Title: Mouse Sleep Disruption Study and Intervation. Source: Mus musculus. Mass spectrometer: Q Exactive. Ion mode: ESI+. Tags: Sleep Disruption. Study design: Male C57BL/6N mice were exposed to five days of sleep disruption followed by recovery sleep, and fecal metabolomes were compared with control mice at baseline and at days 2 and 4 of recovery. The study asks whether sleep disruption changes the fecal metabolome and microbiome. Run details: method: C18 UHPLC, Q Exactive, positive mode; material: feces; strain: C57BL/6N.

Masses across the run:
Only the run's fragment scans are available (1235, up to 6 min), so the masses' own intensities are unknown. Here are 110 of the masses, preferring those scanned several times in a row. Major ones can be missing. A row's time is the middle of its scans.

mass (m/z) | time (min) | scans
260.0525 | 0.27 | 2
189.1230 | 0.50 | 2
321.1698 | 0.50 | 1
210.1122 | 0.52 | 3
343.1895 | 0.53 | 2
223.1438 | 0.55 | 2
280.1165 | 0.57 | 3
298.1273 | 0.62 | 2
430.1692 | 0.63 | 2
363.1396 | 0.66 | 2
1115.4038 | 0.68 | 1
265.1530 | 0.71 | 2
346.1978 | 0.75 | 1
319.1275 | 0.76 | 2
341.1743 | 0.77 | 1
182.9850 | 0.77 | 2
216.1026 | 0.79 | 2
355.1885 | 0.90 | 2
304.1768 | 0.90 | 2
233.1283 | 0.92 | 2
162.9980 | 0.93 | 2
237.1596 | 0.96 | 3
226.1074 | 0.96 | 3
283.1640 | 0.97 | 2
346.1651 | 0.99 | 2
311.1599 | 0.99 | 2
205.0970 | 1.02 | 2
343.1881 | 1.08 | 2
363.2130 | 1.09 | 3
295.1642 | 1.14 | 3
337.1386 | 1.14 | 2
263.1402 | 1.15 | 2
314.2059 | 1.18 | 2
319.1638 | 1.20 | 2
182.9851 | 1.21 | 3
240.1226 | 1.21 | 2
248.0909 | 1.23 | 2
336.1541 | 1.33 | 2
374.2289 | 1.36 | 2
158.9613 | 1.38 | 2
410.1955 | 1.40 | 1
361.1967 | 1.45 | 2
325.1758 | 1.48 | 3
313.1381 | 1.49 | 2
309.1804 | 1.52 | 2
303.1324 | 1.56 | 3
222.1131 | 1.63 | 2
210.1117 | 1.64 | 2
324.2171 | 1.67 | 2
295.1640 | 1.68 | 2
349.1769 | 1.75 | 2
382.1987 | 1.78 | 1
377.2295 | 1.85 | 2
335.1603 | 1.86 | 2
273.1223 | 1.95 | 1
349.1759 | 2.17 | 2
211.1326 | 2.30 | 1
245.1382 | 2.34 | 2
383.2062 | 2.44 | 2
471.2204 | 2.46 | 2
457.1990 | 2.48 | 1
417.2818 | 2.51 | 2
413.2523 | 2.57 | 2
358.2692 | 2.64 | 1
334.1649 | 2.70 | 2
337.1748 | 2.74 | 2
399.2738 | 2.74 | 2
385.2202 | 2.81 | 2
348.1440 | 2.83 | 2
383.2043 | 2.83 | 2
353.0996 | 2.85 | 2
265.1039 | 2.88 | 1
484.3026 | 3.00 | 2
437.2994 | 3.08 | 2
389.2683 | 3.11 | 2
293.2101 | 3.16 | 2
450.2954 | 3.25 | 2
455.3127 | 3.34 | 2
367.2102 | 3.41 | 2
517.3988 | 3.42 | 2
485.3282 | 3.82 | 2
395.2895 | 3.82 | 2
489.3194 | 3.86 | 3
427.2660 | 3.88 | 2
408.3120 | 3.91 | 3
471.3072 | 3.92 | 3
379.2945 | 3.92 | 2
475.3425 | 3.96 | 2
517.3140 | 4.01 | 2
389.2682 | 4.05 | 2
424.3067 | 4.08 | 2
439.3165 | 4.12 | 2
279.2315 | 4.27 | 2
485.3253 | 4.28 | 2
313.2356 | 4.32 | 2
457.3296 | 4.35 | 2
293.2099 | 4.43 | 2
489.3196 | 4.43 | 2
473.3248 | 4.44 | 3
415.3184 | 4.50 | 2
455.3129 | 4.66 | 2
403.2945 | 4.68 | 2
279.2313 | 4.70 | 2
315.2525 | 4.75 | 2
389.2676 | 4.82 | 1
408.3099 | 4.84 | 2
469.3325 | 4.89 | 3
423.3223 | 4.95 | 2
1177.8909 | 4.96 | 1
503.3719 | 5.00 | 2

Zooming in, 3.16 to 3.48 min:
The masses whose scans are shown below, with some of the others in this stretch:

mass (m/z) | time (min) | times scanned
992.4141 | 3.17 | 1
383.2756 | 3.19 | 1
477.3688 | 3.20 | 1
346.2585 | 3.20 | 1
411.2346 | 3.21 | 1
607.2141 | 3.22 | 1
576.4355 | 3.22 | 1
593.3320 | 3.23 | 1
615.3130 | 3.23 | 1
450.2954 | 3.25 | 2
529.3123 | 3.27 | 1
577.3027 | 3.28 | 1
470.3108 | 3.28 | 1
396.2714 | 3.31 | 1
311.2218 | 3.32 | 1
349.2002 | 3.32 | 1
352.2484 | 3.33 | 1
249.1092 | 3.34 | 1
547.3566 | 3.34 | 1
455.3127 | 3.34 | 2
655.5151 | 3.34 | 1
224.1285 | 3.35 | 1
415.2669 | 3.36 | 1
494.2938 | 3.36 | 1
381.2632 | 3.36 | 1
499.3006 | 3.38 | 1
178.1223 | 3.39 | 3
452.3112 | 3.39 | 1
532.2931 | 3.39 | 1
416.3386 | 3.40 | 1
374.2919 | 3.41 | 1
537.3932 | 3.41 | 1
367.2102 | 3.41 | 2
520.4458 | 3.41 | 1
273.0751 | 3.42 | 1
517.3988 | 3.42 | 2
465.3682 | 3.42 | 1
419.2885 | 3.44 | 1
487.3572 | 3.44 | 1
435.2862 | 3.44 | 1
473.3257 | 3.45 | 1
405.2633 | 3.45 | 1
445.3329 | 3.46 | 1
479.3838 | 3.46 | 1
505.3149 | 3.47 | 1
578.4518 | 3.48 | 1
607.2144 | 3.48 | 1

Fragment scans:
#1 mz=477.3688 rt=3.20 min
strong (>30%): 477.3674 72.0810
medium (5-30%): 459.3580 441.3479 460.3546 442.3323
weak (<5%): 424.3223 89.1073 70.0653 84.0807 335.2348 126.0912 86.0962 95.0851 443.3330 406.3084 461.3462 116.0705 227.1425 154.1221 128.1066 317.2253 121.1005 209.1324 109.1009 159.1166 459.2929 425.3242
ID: C28H49N2O4+; most likely C28H48N2O4 as [M+H]+. No structure assigned. Estimated probability 0.90.
Candidates for C28H48N2O4 [M+H]+, with the chance of each:
  CC(CCC(=O)NCCCCN)C1CCC2C3C(=O)C(O)C4CC(O)CCC4(C)C3CCC12C (in silico) (0.15)
  CC(CCC(=O)NCCCCN)C1CCC2C3C(O)CC4CC(=O)CCC4(C)C3CC(O)C12C (in silico) (0.05)
  not listed (0.80)
Fragment ions:
  477.3674: C28H49N2O4+ precursor
  459.3580: C28H47N2O3+ (loss of H2O)
  442.3323: C28H44NO3+ (loss of H2O + NH3)
  441.3479: C28H45N2O2+ (loss of 2 H2O)
  424.3223: C28H42NO2+ (loss of 2 H2O + NH3)
  406.3084: C28H40NO+
  227.1425: C16H19O+
  154.1221: C9H16NO+
  128.1066: C7H14NO+
  126.0912: C7H12NO+
  116.0705: C5H10NO2+
  95.0851: C7H11+
  89.1073: C4H13N2+
  86.0962: C5H12N+
  84.0807: C5H10N+
  72.0810: C4H10N+
  70.0653: C4H8N+

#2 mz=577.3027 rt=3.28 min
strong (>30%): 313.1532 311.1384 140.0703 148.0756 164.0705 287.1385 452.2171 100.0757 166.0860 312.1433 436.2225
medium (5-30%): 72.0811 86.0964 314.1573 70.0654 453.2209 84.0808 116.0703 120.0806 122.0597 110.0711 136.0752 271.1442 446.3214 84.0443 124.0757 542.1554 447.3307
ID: Best ion formula, uncertain: C32H41N4O6+. Estimated probability 0.56.
Fragment ions:
  452.2171: C25H30N3O5+ (loss of C7H11NO)
  436.2225: C25H30N3O4+ (loss of C7H11NO2)
  313.1532: C18H21N2O3+
  311.1384: C18H19N2O3+
  287.1385: C16H19N2O3+
  271.1442: C16H19N2O2+
  166.0860: C9H12NO2+
  164.0705: C9H10NO2+
  148.0756: C9H10NO+
  140.0703: C7H10NO2+
  136.0752: C8H10NO+
  124.0757: C7H10NO+
  122.0597: C7H8NO+
  120.0806: C8H10N+
  116.0703: C5H10NO2+
  110.0711: C5H8N3+
  100.0757: C5H10NO+
  86.0964: C5H12N+
  84.0808: C5H10N+
  84.0443: C4H6NO+
  72.0811: C4H10N+
  70.0654: C4H8N+

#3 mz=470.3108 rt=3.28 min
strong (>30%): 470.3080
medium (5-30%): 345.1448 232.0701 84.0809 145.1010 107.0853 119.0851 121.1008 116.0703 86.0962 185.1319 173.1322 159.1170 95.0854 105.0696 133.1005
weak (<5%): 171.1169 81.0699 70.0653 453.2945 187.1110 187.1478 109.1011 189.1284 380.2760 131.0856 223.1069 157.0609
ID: Low-mass fragments fit 173.1322 C13H17+, 171.1169 C13H15+, 159.1170 C12H15+, 145.1010 C11H13+, 133.1005 C10H13+, 131.0856 C10H11+, 121.1008 C9H13+, 119.0851 C9H11+, 116.0703 C5H10NO2+, 109.1011 C8H13+, 107.0853 C8H11+, 105.0696 C8H9+, 95.0854 C7H11+, 86.0962 C5H12N+, 84.0809 C5H10N+, 81.0699 C6H9+, 70.0653 C4H8N+. Formula: undetermined. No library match.

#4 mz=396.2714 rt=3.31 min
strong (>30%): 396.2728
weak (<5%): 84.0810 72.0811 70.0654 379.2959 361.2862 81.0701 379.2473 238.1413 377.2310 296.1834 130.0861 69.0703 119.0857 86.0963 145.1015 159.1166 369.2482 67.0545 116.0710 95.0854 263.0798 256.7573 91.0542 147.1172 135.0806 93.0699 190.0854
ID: Best ion formula, uncertain: C20H39NNaO5+. This ion alone may not settle the call. Estimated probability 0.71.
Fragment ions:
  396.2728: C20H39NNaO5+ precursor
  379.2473: C20H36NaO5+ (loss of NH3)
  296.1834: C14H27NNaO4+ (loss of C6H12O)
  238.1413: C11H21NNaO3+ (loss of C9H18O2)
  159.1166: C12H15+
  147.1172: C11H15+
  145.1015: C11H13+
  135.0806: C9H11O+
  130.0861: C6H12NO2+
  119.0857: C9H11+
  116.0710: C5H10NO2+
  95.0854: C7H11+
  93.0699: C7H9+
  91.0542: C7H7+
  86.0963: C5H12N+
  84.0810: C5H10N+
  81.0701: C6H9+
  72.0811: C4H10N+
  70.0654: C4H8N+
  69.0703: C5H9+
  67.0545: C5H7+

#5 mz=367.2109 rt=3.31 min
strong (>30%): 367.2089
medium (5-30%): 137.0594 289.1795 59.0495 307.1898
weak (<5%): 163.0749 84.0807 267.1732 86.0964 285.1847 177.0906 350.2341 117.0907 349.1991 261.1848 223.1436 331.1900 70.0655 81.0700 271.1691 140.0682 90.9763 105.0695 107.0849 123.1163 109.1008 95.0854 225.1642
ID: Losses from the precursor: H2O to 349.1991, 2 H2O to 331.1900, C2H4O2 to 307.1898. Low-mass fragments fit 123.1163 C9H15+, 109.1008 C8H13+, 107.0849 C8H11+, 105.0695 C8H9+, 95.0854 C7H11+, 86.0964 C5H12N+, 84.0807 C5H10N+, 81.0700 C6H9+, 70.0655 C4H8N+, 59.0495 C3H7O+. Formula: undetermined. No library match.

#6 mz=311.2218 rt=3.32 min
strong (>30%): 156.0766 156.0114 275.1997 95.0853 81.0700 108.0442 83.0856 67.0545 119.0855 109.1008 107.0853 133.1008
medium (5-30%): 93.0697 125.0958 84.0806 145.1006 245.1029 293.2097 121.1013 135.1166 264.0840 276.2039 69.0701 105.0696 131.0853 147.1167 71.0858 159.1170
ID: Losses from the precursor: 2 H2O to 275.1997. Low-mass fragments fit 147.1167 C11H15+, 135.1166 C10H15+, 133.1008 C10H13+, 121.1013 C9H13+, 119.0855 C9H11+, 109.1008 C8H13+, 107.0853 C8H11+, 105.0696 C8H9+, 95.0853 C7H11+, 93.0697 C7H9+, 84.0806 C5H10N+, 83.0856 C6H11+, 81.0700 C6H9+, 71.0858 C5H11+, 69.0701 C5H9+, 67.0545 C5H7+. Formula: undetermined. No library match.

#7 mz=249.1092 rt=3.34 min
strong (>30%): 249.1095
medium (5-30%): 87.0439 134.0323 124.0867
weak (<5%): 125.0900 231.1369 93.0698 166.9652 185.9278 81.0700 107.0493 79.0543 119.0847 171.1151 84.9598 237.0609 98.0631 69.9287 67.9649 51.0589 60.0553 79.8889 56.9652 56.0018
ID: Best ion formula, uncertain: C12H18NaO4+. This scan alone may not settle the call.

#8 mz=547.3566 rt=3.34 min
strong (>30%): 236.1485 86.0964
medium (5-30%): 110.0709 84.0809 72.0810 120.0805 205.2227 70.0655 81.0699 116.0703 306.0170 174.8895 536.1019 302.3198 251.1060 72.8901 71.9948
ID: Low-mass fragments fit 120.0805 C8H10N+, 116.0703 C5H10NO2+, 110.0709 C5H8N3+, 86.0964 C5H12N+, 84.0809 C5H10N+, 81.0699 C6H9+, 72.0810 C4H10N+, 70.0655 C4H8N+. Formula: undetermined. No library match.

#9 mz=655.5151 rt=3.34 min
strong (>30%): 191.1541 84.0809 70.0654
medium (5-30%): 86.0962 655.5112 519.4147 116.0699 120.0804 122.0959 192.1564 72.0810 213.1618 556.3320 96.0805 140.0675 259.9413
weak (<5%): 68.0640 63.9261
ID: Low-mass fragments fit 122.0959 C8H12N+, 120.0804 C8H10N+, 116.0699 C5H10NO2+, 96.0805 C6H10N+, 86.0962 C5H12N+, 84.0809 C5H10N+, 72.0810 C4H10N+, 70.0654 C4H8N+. Ranked ion formulas (unconfirmed): C39H67N4O4+ 0.09. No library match.

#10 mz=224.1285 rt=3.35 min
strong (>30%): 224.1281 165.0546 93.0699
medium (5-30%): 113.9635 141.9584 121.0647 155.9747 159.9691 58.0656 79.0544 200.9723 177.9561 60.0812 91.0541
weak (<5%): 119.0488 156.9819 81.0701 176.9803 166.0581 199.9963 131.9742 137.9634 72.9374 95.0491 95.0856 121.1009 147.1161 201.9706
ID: Best ion formula, uncertain: C12H18NO3+. Estimated probability 0.85.
Fragment ions:
  224.1281: C12H18NO3+ precursor
  165.0546: C9H9O3+ (loss of C3H9N)
  121.0647: C8H9O+ (loss of C4H9NO2)
  119.0488: C8H7O+ (loss of C4H11NO2)
  95.0856: C7H11+ (loss of C5H7NO3)
  95.0491: C6H7O+ (loss of C6H11NO2)
  93.0699: C7H9+ (loss of C5H9NO3)
  91.0541: C7H7+ (loss of C5H11NO3)
  81.0701: C6H9+ (loss of C6H9NO3)
  79.0544: C6H7+ (loss of C6H11NO3)
  60.0812: C3H10N+ (loss of C9H8O3)
  58.0656: C3H8N+ (loss of C9H10O3)

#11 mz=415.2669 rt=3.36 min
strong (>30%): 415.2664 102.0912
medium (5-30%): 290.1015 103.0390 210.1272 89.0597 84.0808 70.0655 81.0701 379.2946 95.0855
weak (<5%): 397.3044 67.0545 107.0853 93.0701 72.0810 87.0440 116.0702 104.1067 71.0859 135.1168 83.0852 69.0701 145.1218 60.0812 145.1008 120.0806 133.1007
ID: Low-mass fragments fit 145.1008 C11H13+, 135.1168 C10H15+, 133.1007 C10H13+, 120.0806 C8H10N+, 116.0702 C5H10NO2+, 107.0853 C8H11+, 104.1067 C5H14NO+, 103.0390 C4H7O3+, 95.0855 C7H11+, 93.0701 C7H9+, 89.0597 C4H9O2+, 87.0440 C4H7O2+, 84.0808 C5H10N+, 83.0852 C6H11+, 81.0701 C6H9+, 72.0810 C4H10N+, 71.0859 C5H11+, 70.0655 C4H8N+, 69.0701 C5H9+, 67.0545 C5H7+, 60.0812 C3H10N+. Formula: undetermined. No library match.

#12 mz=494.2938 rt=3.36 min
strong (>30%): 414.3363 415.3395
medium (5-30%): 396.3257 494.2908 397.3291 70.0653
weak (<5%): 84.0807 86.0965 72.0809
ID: C27H44NO5S+; most likely C27H43NO5S as [M+H]+. No structure assigned. Estimated probability 0.80.
Fragment ions:
  494.2908: C27H44NO5S+ precursor
  414.3363: C27H44NO2+ (loss of SO3)
  396.3257: C27H42NO+ (loss of H2O4S)
  70.0653: C4H8N+

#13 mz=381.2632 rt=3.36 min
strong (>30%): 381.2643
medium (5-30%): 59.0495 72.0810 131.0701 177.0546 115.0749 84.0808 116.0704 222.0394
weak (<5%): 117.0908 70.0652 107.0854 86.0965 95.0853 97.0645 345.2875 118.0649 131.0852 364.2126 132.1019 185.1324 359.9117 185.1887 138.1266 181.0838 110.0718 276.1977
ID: Losses from the precursor: HCl to 345.2875. Low-mass fragments fit 132.1019 C6H14NO2+, 131.0852 C10H11+, 118.0649 C8H8N+, 116.0704 C5H10NO2+, 107.0854 C8H11+, 95.0853 C7H11+, 86.0965 C5H12N+, 84.0808 C5H10N+, 72.0810 C4H10N+, 70.0652 C4H8N+, 59.0495 C3H7O+. Formula: undetermined. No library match.

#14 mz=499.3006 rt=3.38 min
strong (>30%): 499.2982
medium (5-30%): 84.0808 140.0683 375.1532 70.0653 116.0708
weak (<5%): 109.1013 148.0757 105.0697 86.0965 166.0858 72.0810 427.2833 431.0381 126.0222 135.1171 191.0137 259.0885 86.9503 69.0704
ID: Best ion formula, uncertain: C25H43N2O8+. This ion alone may not settle the call. Estimated probability 0.67.
Fragment ions:
  499.2982: C25H43N2O8+ precursor
  166.0858: C9H12NO2+
  148.0757: C9H10NO+
  135.1171: C10H15+
  116.0708: C5H10NO2+
  109.1013: C8H13+
  105.0697: C8H9+
  86.0965: C5H12N+
  84.0808: C5H10N+
  72.0810: C4H10N+
  70.0653: C4H8N+
  69.0704: C5H9+

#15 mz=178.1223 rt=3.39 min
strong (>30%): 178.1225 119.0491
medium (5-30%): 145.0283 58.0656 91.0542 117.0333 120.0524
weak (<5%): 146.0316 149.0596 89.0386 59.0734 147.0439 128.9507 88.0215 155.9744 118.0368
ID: C11H16NO+; most likely C11H16NO as [M]+. No structure assigned. This scan alone may not settle the call. Estimated probability 0.77.
Candidates for C11H16NO [M]+, with the chance of each:
  (3-formylphenyl)methyl-trimethylazanium, C[N+](C)(C)Cc1cccc(C=O)c1 (0.23)
  trimethyl(phenacyl)azanium, C[N+](C)(C)CC(=O)c1ccccc1 (0.13)
  (2-formylphenyl)methyl-trimethylazanium, C[N+](C)(C)Cc1ccccc1C=O (0.08)
  (4-formylphenyl)methyl-trimethylazanium, C[N+](C)(C)Cc1ccc(C=O)cc1 (0.03)
  not listed (0.53)
Fragment ions:
  178.1225: C11H16NO+ precursor
  119.0491: C8H7O+ (loss of C3H9N)
  91.0542: C7H7+ (loss of C4H9NO)
  89.0386: C7H5+ (loss of C4H11NO)
  58.0656: C3H8N+ (loss of C8H8O)

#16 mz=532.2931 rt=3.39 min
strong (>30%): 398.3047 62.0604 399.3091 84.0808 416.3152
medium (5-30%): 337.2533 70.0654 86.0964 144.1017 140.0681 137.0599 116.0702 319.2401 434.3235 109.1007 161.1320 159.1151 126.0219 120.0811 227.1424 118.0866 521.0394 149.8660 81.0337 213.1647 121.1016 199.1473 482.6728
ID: C26H46NO8S+; most likely C26H45NO8S as [M+H]+. No structure assigned. Estimated probability 0.96. Likely class: Steroids and steroid derivatives.
Fragment ions:
  337.2533: C24H33O+
  319.2401: C24H31+
  227.1424: C16H19O+
  213.1647: C16H21+
  199.1473: C15H19+
  161.1320: C12H17+
  144.1017: C7H14NO2+
  137.0599: C8H9O2+
  126.0219: C2H8NO3S+
  121.1016: C9H13+
  120.0811: C8H10N+
  118.0866: C5H12NO2+
  116.0702: C5H10NO2+
  109.1007: C8H13+
  86.0964: C5H12N+
  84.0808: C5H10N+
  81.0337: C5H5O+
  70.0654: C4H8N+
  62.0604: C2H8NO+

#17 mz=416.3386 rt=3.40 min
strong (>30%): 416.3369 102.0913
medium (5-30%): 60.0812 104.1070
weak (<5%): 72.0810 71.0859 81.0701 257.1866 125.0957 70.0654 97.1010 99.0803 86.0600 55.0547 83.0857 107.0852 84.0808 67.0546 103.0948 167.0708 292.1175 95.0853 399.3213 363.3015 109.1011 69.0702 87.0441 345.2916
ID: Best ion formula, uncertain: C23H46NO5+. This scan alone may not settle the call. Estimated probability 0.57.
Fragment ions:
  416.3369: C23H46NO5+ precursor
  167.0708: C9H11O3+
  125.0957: C8H13O+
  109.1011: C8H13+
  107.0852: C8H11+
  104.1070: C5H14NO+
  102.0913: C5H12NO+
  99.0803: C6H11O+
  97.1010: C7H13+
  95.0853: C7H11+
  87.0441: C4H7O2+
  86.0600: C4H8NO+
  84.0808: C5H10N+
  83.0857: C6H11+
  81.0701: C6H9+
  72.0810: C4H10N+
  71.0859: C5H11+
  70.0654: C4H8N+
  69.0702: C5H9+
  67.0546: C5H7+
  60.0812: C3H10N+
  55.0547: C4H7+

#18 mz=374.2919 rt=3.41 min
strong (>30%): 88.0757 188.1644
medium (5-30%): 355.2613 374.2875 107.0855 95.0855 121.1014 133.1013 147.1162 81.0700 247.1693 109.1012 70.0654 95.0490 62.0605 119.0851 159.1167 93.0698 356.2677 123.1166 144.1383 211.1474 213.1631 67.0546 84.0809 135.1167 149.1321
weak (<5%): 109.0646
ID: Best ion formula, uncertain: C20H40NO5+. This scan alone may not settle the call. Estimated probability 0.57.
Fragment ions:
  374.2875: C20H40NO5+ precursor
  188.1644: C10H22NO2+ (loss of C10H18O3)
  159.1167: C12H15+
  149.1321: C11H17+
  147.1162: C11H15+
  144.1383: C8H18NO+
  135.1167: C10H15+
  133.1013: C10H13+
  123.1166: C9H15+
  121.1014: C9H13+
  119.0851: C9H11+
  109.1012: C8H13+
  107.0855: C8H11+
  95.0855: C7H11+
  95.0490: C6H7O+
  93.0698: C7H9+
  88.0757: C4H10NO+
  84.0809: C5H10N+
  81.0700: C6H9+
  70.0654: C4H8N+
  67.0546: C5H7+
  62.0605: C2H8NO+

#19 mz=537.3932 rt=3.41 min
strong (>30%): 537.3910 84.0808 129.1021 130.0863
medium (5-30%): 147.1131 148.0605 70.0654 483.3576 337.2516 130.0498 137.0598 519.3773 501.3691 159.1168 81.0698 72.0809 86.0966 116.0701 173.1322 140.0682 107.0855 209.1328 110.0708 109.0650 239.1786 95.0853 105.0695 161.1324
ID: C30H53N2O6+; most likely C30H52N2O6 as [M+H]+. No structure assigned. Estimated probability 0.76.
Candidates for C30H52N2O6 [M+H]+, with the chance of each:
  Lys-CA, CC(CCC(=O)NC(CCCCN)C(=O)O)C1CCC2C3C(O)CC4CC(O)CCC4(C)C3CC(O)C12C (0.10)
  Lys-bMCA, CC(CCC(=O)NC(CCCCN)C(=O)O)C1CCC2C3C(O)C(O)C4CC(O)CCC4(C)C3CCC12C (in silico) (0.06)
  not listed (0.84)
Fragment ions:
  537.3910: C30H53N2O6+ precursor
  519.3773: C30H51N2O5+ (loss of H2O)
  501.3691: C30H49N2O4+ (loss of 2 H2O)
  483.3576: C30H47N2O3+ (loss of 3 H2O)
  239.1786: C18H23+
  209.1328: C16H17+
  173.1322: C13H17+
  161.1324: C12H17+
  159.1168: C12H15+
  148.0605: C5H10NO4+
  147.1131: C6H15N2O2+
  137.0598: C8H9O2+
  130.0863: C6H12NO2+
  130.0498: C5H8NO3+
  129.1021: C6H13N2O+
  116.0701: C5H10NO2+
  109.0650: C7H9O+
  107.0855: C8H11+
  105.0695: C8H9+
  95.0853: C7H11+
  86.0966: C5H12N+
  84.0808: C5H10N+
  81.0698: C6H9+
  72.0809: C4H10N+
  70.0654: C4H8N+

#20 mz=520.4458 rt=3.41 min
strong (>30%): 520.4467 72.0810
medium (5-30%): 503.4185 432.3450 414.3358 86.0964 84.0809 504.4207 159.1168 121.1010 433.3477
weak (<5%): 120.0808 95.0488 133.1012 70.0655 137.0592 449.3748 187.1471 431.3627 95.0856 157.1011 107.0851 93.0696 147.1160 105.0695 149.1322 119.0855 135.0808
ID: Best ion formula, uncertain: C31H58N3O3+. This scan alone may not settle the call. Estimated probability 0.81.
Fragment ions:
  520.4467: C31H58N3O3+ precursor
  503.4185: C31H55N2O3+ (loss of NH3)
  449.3748: C27H49N2O3+ (loss of C4H9N)
  432.3450: C27H46NO3+ (loss of C4H12N2)
  431.3627: C27H47N2O2+ (loss of C4H11NO)
  187.1471: C14H19+
  159.1168: C12H15+
  157.1011: C12H13+
  149.1322: C11H17+
  147.1160: C11H15+
  137.0592: C8H9O2+
  135.0808: C9H11O+
  133.1012: C10H13+
  121.1010: C9H13+
  120.0808: C8H10N+
  119.0855: C9H11+
  107.0851: C8H11+
  105.0695: C8H9+
  95.0856: C7H11+
  95.0488: C6H7O+
  93.0696: C7H9+
  86.0964: C5H12N+
  84.0809: C5H10N+
  72.0810: C4H10N+
  70.0655: C4H8N+

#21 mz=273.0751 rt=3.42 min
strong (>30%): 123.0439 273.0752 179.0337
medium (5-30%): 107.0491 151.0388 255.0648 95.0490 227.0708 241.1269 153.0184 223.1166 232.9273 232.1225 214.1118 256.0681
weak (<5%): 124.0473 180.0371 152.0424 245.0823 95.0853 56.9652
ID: Tentatively BIDD:ER0071, O=C1c2c(O)cc(O)cc2OCC1c1ccc(O)cc1 (C15H12O5, [M+H]+). Estimated probability 0.51. Likely class: Isoflavonoids.
Candidates for C15H12O5 [M+H]+, with the chance of each:
  BIDD:ER0071, O=C1c2c(O)cc(O)cc2OCC1c1ccc(O)cc1 (0.51)
  6-Hydroxydihydrodaidzein, O=C1c2cc(O)c(O)cc2OCC1c1ccc(O)cc1 (0.18)
  8-Hydroxydihydrodaidzein, O=C1c2ccc(O)c(O)c2OCC1c1ccc(O)cc1 (0.05)
  7,8-dihydroxy-3-(4-hydroxyphenyl)-3,4-dihydrochromen-2-one, O=C1Oc2c(ccc(O)c2O)CC1c1ccc(O)cc1 (0.04)
  not listed (0.22)
Fragment ions:
  273.0752: C15H13O5+ precursor
  255.0648: C15H11O4+ (loss of H2O)
  227.0708: C14H11O3+ (loss of CH2O2)
  179.0337: C9H7O4+ (loss of C6H6O)
  153.0184: C7H5O4+ (loss of C8H8O)
  151.0388: C8H7O3+ (loss of C7H6O2)
  123.0439: C7H7O2+ (loss of C8H6O3)
  107.0491: C7H7O+ (loss of C8H6O4)
  95.0490: C6H7O+ (loss of C9H6O4)

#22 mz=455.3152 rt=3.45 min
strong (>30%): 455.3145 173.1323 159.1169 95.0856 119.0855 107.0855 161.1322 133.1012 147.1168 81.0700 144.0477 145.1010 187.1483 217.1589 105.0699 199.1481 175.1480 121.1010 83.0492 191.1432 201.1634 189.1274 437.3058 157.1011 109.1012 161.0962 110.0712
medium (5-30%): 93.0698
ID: Losses from the precursor: H2O to 437.3058. Low-mass fragments fit 173.1323 C13H17+, 161.1322 C12H17+, 159.1169 C12H15+, 157.1011 C12H13+, 147.1168 C11H15+, 145.1010 C11H13+, 133.1012 C10H13+, 121.1010 C9H13+, 119.0855 C9H11+, 109.1012 C8H13+, 107.0855 C8H11+, 105.0699 C8H9+, 95.0856 C7H11+, 93.0698 C7H9+, 81.0700 C6H9+. Formula: undetermined. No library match.

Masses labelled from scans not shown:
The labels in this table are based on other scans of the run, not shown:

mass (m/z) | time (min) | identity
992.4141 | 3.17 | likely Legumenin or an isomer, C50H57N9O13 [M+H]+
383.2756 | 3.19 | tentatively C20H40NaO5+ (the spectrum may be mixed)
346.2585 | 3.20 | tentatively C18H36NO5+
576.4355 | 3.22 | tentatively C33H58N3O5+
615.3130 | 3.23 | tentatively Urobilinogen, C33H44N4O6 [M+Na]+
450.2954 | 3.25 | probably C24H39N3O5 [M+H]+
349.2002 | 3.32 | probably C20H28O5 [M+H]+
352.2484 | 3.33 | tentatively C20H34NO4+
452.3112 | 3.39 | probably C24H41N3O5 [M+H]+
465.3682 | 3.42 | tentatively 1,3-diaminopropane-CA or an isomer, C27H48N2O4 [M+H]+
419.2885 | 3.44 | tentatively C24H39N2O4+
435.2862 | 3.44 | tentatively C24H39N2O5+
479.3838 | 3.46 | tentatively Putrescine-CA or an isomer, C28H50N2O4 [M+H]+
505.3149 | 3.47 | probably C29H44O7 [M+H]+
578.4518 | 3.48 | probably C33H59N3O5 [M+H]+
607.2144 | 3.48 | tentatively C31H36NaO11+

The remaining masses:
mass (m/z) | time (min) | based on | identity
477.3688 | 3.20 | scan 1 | probably C28H48N2O4 [M+H]+
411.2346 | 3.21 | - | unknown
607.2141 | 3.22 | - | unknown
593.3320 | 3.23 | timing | probably [M+H]+ of the molecule that gives 615.3130 (tentatively Urobilinogen)
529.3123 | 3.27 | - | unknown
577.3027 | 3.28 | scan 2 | tentatively C32H41N4O6+
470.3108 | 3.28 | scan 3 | unknown
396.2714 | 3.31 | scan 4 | tentatively C20H39NNaO5+
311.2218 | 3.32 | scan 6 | unknown
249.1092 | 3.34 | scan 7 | tentatively C12H18NaO4+
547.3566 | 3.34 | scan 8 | unknown
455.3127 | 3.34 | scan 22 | unknown
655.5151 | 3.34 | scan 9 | unknown
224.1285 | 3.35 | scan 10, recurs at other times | tentatively C12H18NO3+ (perhaps background, or a peak's tail)
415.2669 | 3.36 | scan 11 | unknown
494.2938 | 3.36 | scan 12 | probably C27H43NO5S [M+H]+
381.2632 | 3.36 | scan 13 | unknown
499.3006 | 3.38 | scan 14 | tentatively C25H43N2O8+
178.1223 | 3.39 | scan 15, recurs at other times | probably C11H16NO [M]+ (perhaps background, or a peak's tail)
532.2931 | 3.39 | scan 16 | probably C26H45NO8S [M+H]+
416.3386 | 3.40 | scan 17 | tentatively C23H46NO5+
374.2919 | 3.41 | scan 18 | tentatively C20H40NO5+
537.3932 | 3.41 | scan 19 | probably C30H52N2O6 [M+H]+
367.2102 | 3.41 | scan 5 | unknown
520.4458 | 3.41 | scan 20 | tentatively C31H58N3O3+
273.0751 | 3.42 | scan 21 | tentatively BIDD:ER0071, C15H12O5 [M+H]+
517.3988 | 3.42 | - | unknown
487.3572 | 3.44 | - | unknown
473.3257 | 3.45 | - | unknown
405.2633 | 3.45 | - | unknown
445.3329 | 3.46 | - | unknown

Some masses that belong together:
- At 3.23 min, 2 masses probably come from one molecule, tentatively Urobilinogen (C33H44N4O6): 615.3130 [M+Na]+ and 593.3320 [M+H]+.